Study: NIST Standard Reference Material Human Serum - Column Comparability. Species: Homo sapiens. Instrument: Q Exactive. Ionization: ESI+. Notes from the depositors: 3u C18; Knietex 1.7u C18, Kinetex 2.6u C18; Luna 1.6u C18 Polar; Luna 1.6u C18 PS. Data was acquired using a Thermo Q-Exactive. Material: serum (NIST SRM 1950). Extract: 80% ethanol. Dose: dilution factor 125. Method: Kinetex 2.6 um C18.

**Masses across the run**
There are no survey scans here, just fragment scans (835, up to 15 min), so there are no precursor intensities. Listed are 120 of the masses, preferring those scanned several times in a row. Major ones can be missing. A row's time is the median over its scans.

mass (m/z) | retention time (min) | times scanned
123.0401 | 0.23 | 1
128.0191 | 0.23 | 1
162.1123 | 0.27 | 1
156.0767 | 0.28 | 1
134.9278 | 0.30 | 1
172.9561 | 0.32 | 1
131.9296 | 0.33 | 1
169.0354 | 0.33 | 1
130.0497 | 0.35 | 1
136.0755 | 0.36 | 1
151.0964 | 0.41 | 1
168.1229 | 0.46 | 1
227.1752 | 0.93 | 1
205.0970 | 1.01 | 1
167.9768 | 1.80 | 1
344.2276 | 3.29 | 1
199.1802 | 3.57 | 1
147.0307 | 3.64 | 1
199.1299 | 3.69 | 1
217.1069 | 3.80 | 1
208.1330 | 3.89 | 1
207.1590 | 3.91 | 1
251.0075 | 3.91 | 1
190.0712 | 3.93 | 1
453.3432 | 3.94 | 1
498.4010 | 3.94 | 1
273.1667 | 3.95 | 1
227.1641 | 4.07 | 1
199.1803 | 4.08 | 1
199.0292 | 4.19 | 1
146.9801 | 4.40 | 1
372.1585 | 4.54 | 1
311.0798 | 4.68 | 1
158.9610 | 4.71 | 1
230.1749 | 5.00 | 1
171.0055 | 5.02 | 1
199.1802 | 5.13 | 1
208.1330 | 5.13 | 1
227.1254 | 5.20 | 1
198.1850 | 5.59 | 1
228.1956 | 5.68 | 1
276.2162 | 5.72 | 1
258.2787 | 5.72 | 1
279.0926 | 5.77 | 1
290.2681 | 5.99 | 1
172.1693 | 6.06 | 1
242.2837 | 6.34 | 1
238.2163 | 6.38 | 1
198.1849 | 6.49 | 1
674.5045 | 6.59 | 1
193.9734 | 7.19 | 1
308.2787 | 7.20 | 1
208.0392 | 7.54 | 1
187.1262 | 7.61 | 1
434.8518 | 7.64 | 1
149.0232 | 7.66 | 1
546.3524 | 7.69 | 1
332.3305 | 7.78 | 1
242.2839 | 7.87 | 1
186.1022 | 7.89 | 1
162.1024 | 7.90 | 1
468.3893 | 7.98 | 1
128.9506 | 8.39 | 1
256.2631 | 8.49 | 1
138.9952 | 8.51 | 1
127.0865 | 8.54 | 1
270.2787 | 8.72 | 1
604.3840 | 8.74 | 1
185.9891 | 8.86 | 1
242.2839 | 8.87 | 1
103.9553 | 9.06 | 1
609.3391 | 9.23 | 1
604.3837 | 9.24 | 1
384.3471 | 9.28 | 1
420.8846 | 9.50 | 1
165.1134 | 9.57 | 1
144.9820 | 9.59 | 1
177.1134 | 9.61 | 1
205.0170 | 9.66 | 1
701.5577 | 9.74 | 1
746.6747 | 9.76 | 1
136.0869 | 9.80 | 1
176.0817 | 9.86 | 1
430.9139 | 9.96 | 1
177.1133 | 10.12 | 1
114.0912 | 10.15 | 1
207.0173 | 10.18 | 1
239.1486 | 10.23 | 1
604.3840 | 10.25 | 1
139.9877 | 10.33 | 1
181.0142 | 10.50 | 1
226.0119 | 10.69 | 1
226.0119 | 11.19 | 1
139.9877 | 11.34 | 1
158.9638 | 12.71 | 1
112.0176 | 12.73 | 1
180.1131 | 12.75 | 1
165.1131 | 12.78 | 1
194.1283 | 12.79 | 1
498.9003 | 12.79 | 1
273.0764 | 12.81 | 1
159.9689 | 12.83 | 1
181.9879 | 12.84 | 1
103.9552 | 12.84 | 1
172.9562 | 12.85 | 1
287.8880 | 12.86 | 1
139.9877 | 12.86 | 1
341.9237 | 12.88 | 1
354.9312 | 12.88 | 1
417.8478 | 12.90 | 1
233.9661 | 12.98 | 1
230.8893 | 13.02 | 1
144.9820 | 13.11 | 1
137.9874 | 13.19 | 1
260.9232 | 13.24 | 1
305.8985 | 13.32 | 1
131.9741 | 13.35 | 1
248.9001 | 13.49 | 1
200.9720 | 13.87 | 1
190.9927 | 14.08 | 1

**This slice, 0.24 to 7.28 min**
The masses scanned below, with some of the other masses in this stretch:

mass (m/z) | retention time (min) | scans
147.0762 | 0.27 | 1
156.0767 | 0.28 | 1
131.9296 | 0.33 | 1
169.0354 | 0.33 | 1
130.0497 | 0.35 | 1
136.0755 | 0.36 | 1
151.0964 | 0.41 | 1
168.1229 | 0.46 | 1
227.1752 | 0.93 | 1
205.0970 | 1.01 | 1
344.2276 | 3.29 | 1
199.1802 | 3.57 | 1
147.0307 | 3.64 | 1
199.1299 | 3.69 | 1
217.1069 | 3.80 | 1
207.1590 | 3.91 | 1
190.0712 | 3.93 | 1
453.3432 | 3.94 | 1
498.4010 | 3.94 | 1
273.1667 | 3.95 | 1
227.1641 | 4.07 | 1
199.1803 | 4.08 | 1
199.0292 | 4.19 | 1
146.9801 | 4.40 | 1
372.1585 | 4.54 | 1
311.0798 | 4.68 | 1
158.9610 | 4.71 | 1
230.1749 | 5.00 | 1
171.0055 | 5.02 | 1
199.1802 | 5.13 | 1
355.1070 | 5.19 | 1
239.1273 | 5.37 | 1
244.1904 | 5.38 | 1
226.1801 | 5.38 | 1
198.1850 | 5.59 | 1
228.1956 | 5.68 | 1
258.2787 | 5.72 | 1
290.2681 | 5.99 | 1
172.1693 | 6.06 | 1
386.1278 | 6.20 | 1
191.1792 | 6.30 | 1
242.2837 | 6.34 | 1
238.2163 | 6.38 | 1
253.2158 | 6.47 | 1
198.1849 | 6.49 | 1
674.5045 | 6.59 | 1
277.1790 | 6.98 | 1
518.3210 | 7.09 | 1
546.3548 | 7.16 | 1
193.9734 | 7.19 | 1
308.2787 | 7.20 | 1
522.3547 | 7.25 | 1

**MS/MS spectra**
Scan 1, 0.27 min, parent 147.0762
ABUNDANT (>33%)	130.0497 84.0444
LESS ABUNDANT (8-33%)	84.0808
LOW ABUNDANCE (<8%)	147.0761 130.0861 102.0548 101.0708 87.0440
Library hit: Glutamine; C5H10N2O3; [M+H]+; N=C(O)CCC(N)C(=O)O. Compound class: Organic acids and derivatives / Carboxylic acids and derivatives.
Annotated peaks:
84.0444: C4H6NO+ loss of CH5NO2
101.0708: C4H9N2O+ loss of CH2O2
102.0548: C4H8NO2+ loss of CH3NO
130.0497: C5H8NO3+ loss of NH3
147.0761: C5H11N2O3+ (precursor)

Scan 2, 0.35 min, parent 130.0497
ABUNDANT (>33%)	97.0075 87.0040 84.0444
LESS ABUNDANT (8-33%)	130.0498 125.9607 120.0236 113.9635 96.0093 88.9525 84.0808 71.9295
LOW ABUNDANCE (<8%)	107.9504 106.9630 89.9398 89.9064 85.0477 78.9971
Elutes with scan 1, and the two masses fit one molecule, C5H10N2O3, as [M+H]+ there and [M+H-NH3]+ here. So this ion is probably C5H8NO3+.

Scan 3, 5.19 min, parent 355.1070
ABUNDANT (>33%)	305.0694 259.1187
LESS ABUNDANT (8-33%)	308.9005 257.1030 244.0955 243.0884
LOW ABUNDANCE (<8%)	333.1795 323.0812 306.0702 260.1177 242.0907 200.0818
Likely formula C14H18N4O5S ([M+H]+, ion C14H19N4O5S+). (p = 0.96).
Annotated peaks:
244.0955: C12H12N4O2+•
257.1030: C13H13N4O2+
259.1187: C13H15N4O2+ loss of CH4O3S
305.0694: C13H13N4O3S+
323.0812: C13H15N4O4S+ loss of CH4O

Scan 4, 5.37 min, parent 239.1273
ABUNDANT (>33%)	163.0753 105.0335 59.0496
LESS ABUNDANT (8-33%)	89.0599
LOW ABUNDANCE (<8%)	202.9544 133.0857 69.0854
Likely formula C13H18O4 ([M+H]+, ion C13H19O4+). (p = 0.98).
Annotated peaks:
59.0496: C3H7O+
89.0599: C4H9O2+
105.0335: C7H5O+
133.0857: C6H13O3+
163.0753: C10H11O2+ loss of C3H8O2
Possible structures for C13H18O4 [M+H]+ (probability):
2-[2-(2-methoxyethoxy)ethoxy]-1-phenylethanone, COCCOCCOCC(=O)c1ccccc1 0.14
1-(2-hydroxypropoxy)propan-2-yl benzoate, CC(O)COCC(C)OC(=O)c1ccccc1 0.09
not listed 0.77

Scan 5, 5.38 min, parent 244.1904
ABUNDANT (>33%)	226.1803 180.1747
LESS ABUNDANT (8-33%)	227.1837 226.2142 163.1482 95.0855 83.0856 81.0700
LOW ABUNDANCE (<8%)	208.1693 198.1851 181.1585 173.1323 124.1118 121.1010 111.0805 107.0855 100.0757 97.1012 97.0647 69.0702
Likely formula C13H25NO3 ([M+H]+, ion C13H26NO3+). (p = 0.98). Likely class: Fatty Acyls.
Annotated peaks:
69.0702: C5H9+
81.0700: C6H9+
83.0856: C6H11+
95.0855: C7H11+
97.1012: C7H13+
100.0757: C5H10NO+
107.0855: C8H11+
121.1010: C9H13+
163.1482: C12H19+
173.1323: C13H17+
180.1747: C12H22N+ loss of CH2O2 + H2O
181.1585: C12H21O+ loss of CH5NO2
198.1851: C12H24NO+ loss of CH2O2
208.1693: C13H22NO+ loss of 2 H2O
226.1803: C13H24NO2+ loss of H2O
Possible structures for C13H25NO3 [M+H]+ (probability):
13-amino-13-oxotridecanoic acid, NC(=O)CCCCCCCCCCCC(=O)O (in silico) 0.21
not listed 0.79

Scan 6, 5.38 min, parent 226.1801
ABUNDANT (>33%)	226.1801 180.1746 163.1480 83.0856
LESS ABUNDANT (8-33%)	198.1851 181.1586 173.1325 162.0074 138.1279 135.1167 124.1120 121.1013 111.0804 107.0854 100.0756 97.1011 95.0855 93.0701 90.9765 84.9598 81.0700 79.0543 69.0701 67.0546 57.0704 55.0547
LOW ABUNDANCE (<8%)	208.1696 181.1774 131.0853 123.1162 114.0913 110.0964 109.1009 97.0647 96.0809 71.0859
Comes out with scan 5, and the two masses fit one molecule, C13H25NO3, as [M+H]+ there and [M+H-H2O]+ here. The ion is then C13H24NO2+.
Annotated peaks:
55.0547: C4H7+
57.0704: C4H9+
67.0546: C5H7+
69.0701: C5H9+
71.0859: C5H11+
79.0543: C6H7+
81.0700: C6H9+
83.0856: C6H11+
93.0701: C7H9+
95.0855: C7H11+
96.0809: C6H10N+
97.0647: C6H9O+
97.1011: C7H13+
100.0756: C5H10NO+
107.0854: C8H11+
109.1009: C8H13+
110.0964: C7H12N+
111.0804: C7H11O+
114.0913: C6H12NO+
121.1013: C9H13+
123.1162: C9H15+
124.1120: C8H14N+
135.1167: C10H15+ loss of C3H9NO2
138.1279: C9H16N+ loss of C4H8O2
163.1480: C12H19+ loss of CH5NO2
180.1746: C12H22N+ loss of CH2O2
181.1586: C12H21O+ loss of CH3NO
226.1801: C13H24NO2+ (precursor)

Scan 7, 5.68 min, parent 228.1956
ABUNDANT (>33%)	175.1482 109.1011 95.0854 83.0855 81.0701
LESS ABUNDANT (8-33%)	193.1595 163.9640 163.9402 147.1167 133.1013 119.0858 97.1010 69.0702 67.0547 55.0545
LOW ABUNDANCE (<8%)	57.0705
Ion formula C13H26NO2+; adduct and structure open. (p = 1.00).
Annotated peaks:
55.0545: C4H7+
57.0705: C4H9+
67.0547: C5H7+
69.0702: C5H9+
81.0701: C6H9+
83.0855: C6H11+
95.0854: C7H11+
97.1010: C7H13+
109.1011: C8H13+
119.0858: C9H11+
133.1013: C10H13+
147.1167: C11H15+
175.1482: C13H19+ loss of 2 H2O + NH3
193.1595: C13H21O+ loss of H2O + NH3

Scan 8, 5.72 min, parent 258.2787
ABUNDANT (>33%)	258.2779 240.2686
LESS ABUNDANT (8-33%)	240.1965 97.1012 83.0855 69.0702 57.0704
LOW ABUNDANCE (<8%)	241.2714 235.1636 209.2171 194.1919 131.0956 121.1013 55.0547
Likely formula C16H35NO ([M+H]+, ion C16H36NO+). (p = 0.95).
Annotated peaks:
55.0547: C4H7+
57.0704: C4H9+
69.0702: C5H9+
83.0855: C6H11+
97.1012: C7H13+
240.2686: C16H34N+ loss of H2O
258.2779: C16H36NO+ (precursor)
Possible structures for C16H35NO [M+H]+ (probability):
1-aminohexadecan-2-ol, CCCCCCCCCCCCCCC(O)CN 0.22
CCCCCCCCCCCCC(O)CCCN (in silico) 0.03
not listed 0.75

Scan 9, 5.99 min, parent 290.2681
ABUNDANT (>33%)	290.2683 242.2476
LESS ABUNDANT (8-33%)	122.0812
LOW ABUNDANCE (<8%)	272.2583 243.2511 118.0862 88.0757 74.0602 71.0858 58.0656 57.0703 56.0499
Likely formula C16H35NO3 ([M+H]+, ion C16H36NO3+). (p = 0.90). Likely class: Organonitrogen compounds.
Annotated peaks:
56.0499: C3H6N+
57.0703: C4H9+
58.0656: C3H8N+
71.0858: C5H11+
74.0602: C3H8NO+
88.0757: C4H10NO+
118.0862: C5H12NO2+
122.0812: C4H12NO3+
242.2476: C15H32NO+ loss of CH4O2
272.2583: C16H34NO2+ loss of H2O
290.2683: C16H36NO3+ (precursor)
Possible structures for C16H35NO3 [M+H]+ (probability):
N,N-bis(2-hydroxyethyl)dodecan-1-amine oxide, CCCCCCCCCCCC[N+]([O-])(CCO)CCO 0.49
not listed 0.51

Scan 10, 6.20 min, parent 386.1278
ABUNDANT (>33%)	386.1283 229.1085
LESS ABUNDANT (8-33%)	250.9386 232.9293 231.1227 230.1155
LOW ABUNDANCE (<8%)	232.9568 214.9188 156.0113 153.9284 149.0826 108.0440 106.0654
Likely formula C18H19N5O3S ([M+H]+, ion C18H20N5O3S+). (p = 0.98). Likely class: Benzene and substituted derivatives.
Annotated peaks:
106.0654: C7H8N+
108.0440: C6H6NO+
149.0826: C7H9N4+
156.0113: C6H6NO2S+
229.1085: C12H13N4O+
230.1155: C12H14N4O+•
386.1283: C18H20N5O3S+ (precursor)
Possible structures for C18H19N5O3S [M+H]+ (probability):
Nc1ccc(S(=O)(=O)Nc2nc3ccccc3nc2N2CCOCC2)cc1 0.11
not listed 0.89

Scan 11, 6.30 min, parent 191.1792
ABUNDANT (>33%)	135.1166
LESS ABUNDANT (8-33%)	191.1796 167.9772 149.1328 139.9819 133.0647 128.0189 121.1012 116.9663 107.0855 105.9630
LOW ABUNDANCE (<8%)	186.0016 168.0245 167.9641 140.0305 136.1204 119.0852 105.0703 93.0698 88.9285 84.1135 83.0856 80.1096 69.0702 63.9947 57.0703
Ion formula C14H23+; adduct and structure open. (p = 1.00).
Annotated peaks:
57.0703: C4H9+
69.0702: C5H9+
83.0856: C6H11+
105.0703: C8H9+ loss of C6H14
107.0855: C8H11+ loss of C6H12
119.0852: C9H11+ loss of C5H12
121.1012: C9H13+ loss of C5H10
135.1166: C10H15+ loss of C4H8
149.1328: C11H17+ loss of C3H6
191.1796: C14H23+ (precursor)
Possible structures for C14H24O [M+H-H2O]+ (probability):
CC(C)=CC1(O)C2(C)CCC(C2)C1(C)C 0.08
2-methyl-4-(2,6,6-trimethylcyclohexen-1-yl)but-3-en-2-ol, CC1=C(C=CC(C)(C)O)C(C)(C)CCC1 0.04
1,2,3,3,5,6-hexamethylbicyclo[2.2.2]oct-5-en-2-ol, CC1=C(C)C2(C)CCC1C(C)(C)C2(C)O 0.03
not listed 0.85

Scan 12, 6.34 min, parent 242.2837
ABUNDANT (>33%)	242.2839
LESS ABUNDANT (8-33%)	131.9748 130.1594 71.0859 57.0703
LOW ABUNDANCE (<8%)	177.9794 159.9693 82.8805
Ion formula C16H36N+; adduct and structure open. (p = 1.00). Likely class: Organonitrogen compounds.
Annotated peaks:
57.0703: C4H9+
71.0859: C5H11+
130.1594: C8H20N+
242.2839: C16H36N+ (precursor)

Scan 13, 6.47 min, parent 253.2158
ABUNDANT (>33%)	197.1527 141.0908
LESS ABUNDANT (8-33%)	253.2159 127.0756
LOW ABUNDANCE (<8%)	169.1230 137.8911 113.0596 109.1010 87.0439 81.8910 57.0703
Ion formula C16H29O2+; adduct and structure open. (p = 0.99).
Annotated peaks:
87.0439: C4H7O2+
113.0596: C6H9O2+
127.0756: C7H11O2+
141.0908: C8H13O2+
169.1230: C10H17O2+ loss of C6H12
197.1527: C12H21O2+ loss of C4H8
253.2159: C16H29O2+ (precursor)

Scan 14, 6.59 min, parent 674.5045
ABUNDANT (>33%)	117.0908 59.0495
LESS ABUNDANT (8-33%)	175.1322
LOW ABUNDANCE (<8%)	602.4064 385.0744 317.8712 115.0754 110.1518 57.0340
C33H68O12, seen as [M+NH4]+; assigned to PPG (11), CC(O)COC(C)COC(C)COC(C)COC(C)COC(C)COC(C)COC(C)COC(C)COC(C)COC(C)CO. (p = 0.93). Likely class: Organooxygen compounds.
Annotated peaks:
59.0495: C3H7O+
115.0754: C6H11O2+
117.0908: C6H13O2+
175.1322: C9H19O3+
Possible structures for C33H68O12 [M+NH4]+ (probability):
PPG (11), CC(O)COC(C)COC(C)COC(C)COC(C)COC(C)COC(C)COC(C)COC(C)COC(C)COC(C)CO 0.93
not listed 0.07

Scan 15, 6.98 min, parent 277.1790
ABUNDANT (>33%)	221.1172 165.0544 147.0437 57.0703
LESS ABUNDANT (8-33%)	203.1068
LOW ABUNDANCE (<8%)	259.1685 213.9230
Ion formula C17H25O3+; adduct and structure open. (p = 1.00). Likely class: Cinnamic acids and derivatives.
Annotated peaks:
57.0703: C4H9+
147.0437: C9H7O2+
165.0544: C9H9O3+
203.1068: C13H15O2+ loss of C4H10O
221.1172: C13H17O3+ loss of C4H8
259.1685: C17H23O2+ loss of H2O

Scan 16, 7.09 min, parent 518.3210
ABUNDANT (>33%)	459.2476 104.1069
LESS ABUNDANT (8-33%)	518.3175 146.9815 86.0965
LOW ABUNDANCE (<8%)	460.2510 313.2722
[M+Na]+ of LPC 16:0, C24H50NO7P; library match, given at the level the spectrum supports. Branching and the place of the chain on the backbone are not determined. Compound class: lysophosphatidylcholine.
Annotated peaks:
86.0965: C5H12N+
104.1069: C5H14NO+
146.9815: C2H5NaO4P+
459.2476: C21H41NaO7P+ loss of C3H9N
518.3175: C24H50NNaO7P+ (precursor)

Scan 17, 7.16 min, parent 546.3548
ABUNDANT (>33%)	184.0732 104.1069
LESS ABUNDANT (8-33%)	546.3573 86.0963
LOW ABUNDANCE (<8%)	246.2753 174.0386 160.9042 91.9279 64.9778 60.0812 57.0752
Fragments are those of a lysophosphatidylcholine. Mass fits LPC 20:3, C28H52NO7P, as [M+H]+.
Annotated peaks:
60.0812: C3H10N+
86.0963: C5H12N+
104.1069: C5H14NO+
184.0732: C5H15NO4P+
546.3573: C28H53NO7P+ (precursor)

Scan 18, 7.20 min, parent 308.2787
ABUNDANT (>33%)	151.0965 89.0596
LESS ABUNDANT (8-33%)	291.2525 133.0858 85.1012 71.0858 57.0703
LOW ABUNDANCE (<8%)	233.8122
Likely formula C16H34O4 ([M+NH4]+, ion C16H38NO4+). (p = 0.97). Likely class: Organooxygen compounds.
Annotated peaks:
57.0703: C4H9+
71.0858: C5H11+
85.1012: C6H13+
151.0965: C6H15O4+
291.2525: C16H35O4+ loss of NH3
Possible structures for C16H34O4 [M+NH4]+ (probability):
2-[2-(2-decoxyethoxy)ethoxy]ethanol, CCCCCCCCCCOCCOCCOCCO 0.49
2-[2-[2-(8-methylnonoxy)ethoxy]ethoxy]ethanol, CC(C)CCCCCCCOCCOCCOCCO 0.14
2-[2-[2-(3-methylnonoxy)ethoxy]ethoxy]ethanol, CCCCCCC(C)CCOCCOCCOCCO 0.06
2-[2-[2-(7-methylnonoxy)ethoxy]ethoxy]ethanol, CCC(C)CCCCCCOCCOCCOCCO 0.04
not listed 0.27

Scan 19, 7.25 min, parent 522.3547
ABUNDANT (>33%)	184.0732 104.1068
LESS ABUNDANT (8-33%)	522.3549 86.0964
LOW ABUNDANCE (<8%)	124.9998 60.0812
Lipid: LPC 18:1 (C26H52NO7P, [M+H]+). Double-bond position and branching are not determined.
Annotated peaks:
60.0812: C3H10N+
86.0964: C5H12N+
104.1068: C5H14NO+
124.9998: C2H6O4P+
184.0732: C5H15NO4P+
522.3549: C26H53NO7P+ (precursor)

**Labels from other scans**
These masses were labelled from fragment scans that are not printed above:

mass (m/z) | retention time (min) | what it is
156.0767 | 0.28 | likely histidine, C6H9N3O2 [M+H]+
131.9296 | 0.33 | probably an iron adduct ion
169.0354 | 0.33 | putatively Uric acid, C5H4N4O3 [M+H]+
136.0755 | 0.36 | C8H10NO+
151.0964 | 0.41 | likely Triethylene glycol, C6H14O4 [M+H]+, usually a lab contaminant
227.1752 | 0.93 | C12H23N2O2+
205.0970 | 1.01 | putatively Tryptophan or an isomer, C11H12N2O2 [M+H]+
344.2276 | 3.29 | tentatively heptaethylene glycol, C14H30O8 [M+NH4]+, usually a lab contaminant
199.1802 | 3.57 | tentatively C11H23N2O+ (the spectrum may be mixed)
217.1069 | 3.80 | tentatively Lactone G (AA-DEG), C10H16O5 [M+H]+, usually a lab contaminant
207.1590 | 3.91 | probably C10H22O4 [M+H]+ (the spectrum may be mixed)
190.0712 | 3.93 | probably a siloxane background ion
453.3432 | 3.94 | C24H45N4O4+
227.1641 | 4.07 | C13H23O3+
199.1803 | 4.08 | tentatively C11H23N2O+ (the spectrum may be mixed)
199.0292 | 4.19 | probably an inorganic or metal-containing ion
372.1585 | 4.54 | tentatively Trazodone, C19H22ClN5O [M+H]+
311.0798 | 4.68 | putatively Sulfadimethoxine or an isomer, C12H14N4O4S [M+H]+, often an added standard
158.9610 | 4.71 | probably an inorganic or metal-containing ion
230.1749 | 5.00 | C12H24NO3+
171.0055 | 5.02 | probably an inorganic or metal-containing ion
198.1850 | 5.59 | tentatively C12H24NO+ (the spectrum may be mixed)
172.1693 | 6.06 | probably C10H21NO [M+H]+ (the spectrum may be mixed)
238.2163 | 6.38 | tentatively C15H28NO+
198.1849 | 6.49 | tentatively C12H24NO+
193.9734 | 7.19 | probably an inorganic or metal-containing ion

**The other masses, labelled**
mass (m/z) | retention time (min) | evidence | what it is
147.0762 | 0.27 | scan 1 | putatively Glutamine, C5H10N2O3 [M+H]+
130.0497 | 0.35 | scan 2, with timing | probably [M+H-NH3]+ of the molecule that gives 147.0762 (putatively Glutamine)
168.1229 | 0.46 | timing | probably [M+NH4]+ of the molecule that gives 151.0964 (likely Triethylene glycol), usually a lab contaminant
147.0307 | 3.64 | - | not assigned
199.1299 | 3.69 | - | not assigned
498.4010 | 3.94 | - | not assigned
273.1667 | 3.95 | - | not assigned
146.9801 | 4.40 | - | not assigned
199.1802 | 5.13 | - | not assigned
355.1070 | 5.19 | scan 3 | probably C14H18N4O5S [M+H]+
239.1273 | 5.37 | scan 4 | probably C13H18O4 [M+H]+
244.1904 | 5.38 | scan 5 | probably C13H25NO3 [M+H]+
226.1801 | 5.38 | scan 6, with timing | probably [M+H-H2O]+ of the molecule that gives 244.1904 (C13H25NO3)
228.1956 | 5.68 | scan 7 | C13H26NO2+
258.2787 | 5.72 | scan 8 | probably C16H35NO [M+H]+
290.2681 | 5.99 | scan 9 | probably C16H35NO3 [M+H]+
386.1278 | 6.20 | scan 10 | probably C18H19N5O3S [M+H]+
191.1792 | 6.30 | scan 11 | C14H23+
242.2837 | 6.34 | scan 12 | C16H36N+
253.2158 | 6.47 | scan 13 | C16H29O2+
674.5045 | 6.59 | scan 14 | PPG (11), C33H68O12 [M+NH4]+, usually a lab contaminant
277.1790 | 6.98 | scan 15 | C17H25O3+
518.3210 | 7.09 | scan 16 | putatively LPC 16:0, C24H50NO7P [M+Na]+
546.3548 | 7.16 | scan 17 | LPC 20:3, C28H52NO7P [M+H]+
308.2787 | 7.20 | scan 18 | probably C16H34O4 [M+NH4]+
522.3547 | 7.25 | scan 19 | LPC 18:1, C26H52NO7P [M+H]+

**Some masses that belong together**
- At 0.27 min, 2 masses probably come from one molecule, putatively Glutamine (C5H10N2O3): 147.0762 [M+H]+ and 130.0497 [M+H-NH3]+.
- At 0.41 min, 2 masses probably come from one molecule, likely Triethylene glycol (C6H14O4), usually a lab contaminant: 151.0964 [M+H]+ and 168.1229 [M+NH4]+.
- At 5.38 min, 2 masses probably come from one molecule, C13H25NO3: 244.1904 [M+H]+ and 226.1801 [M+H-H2O]+.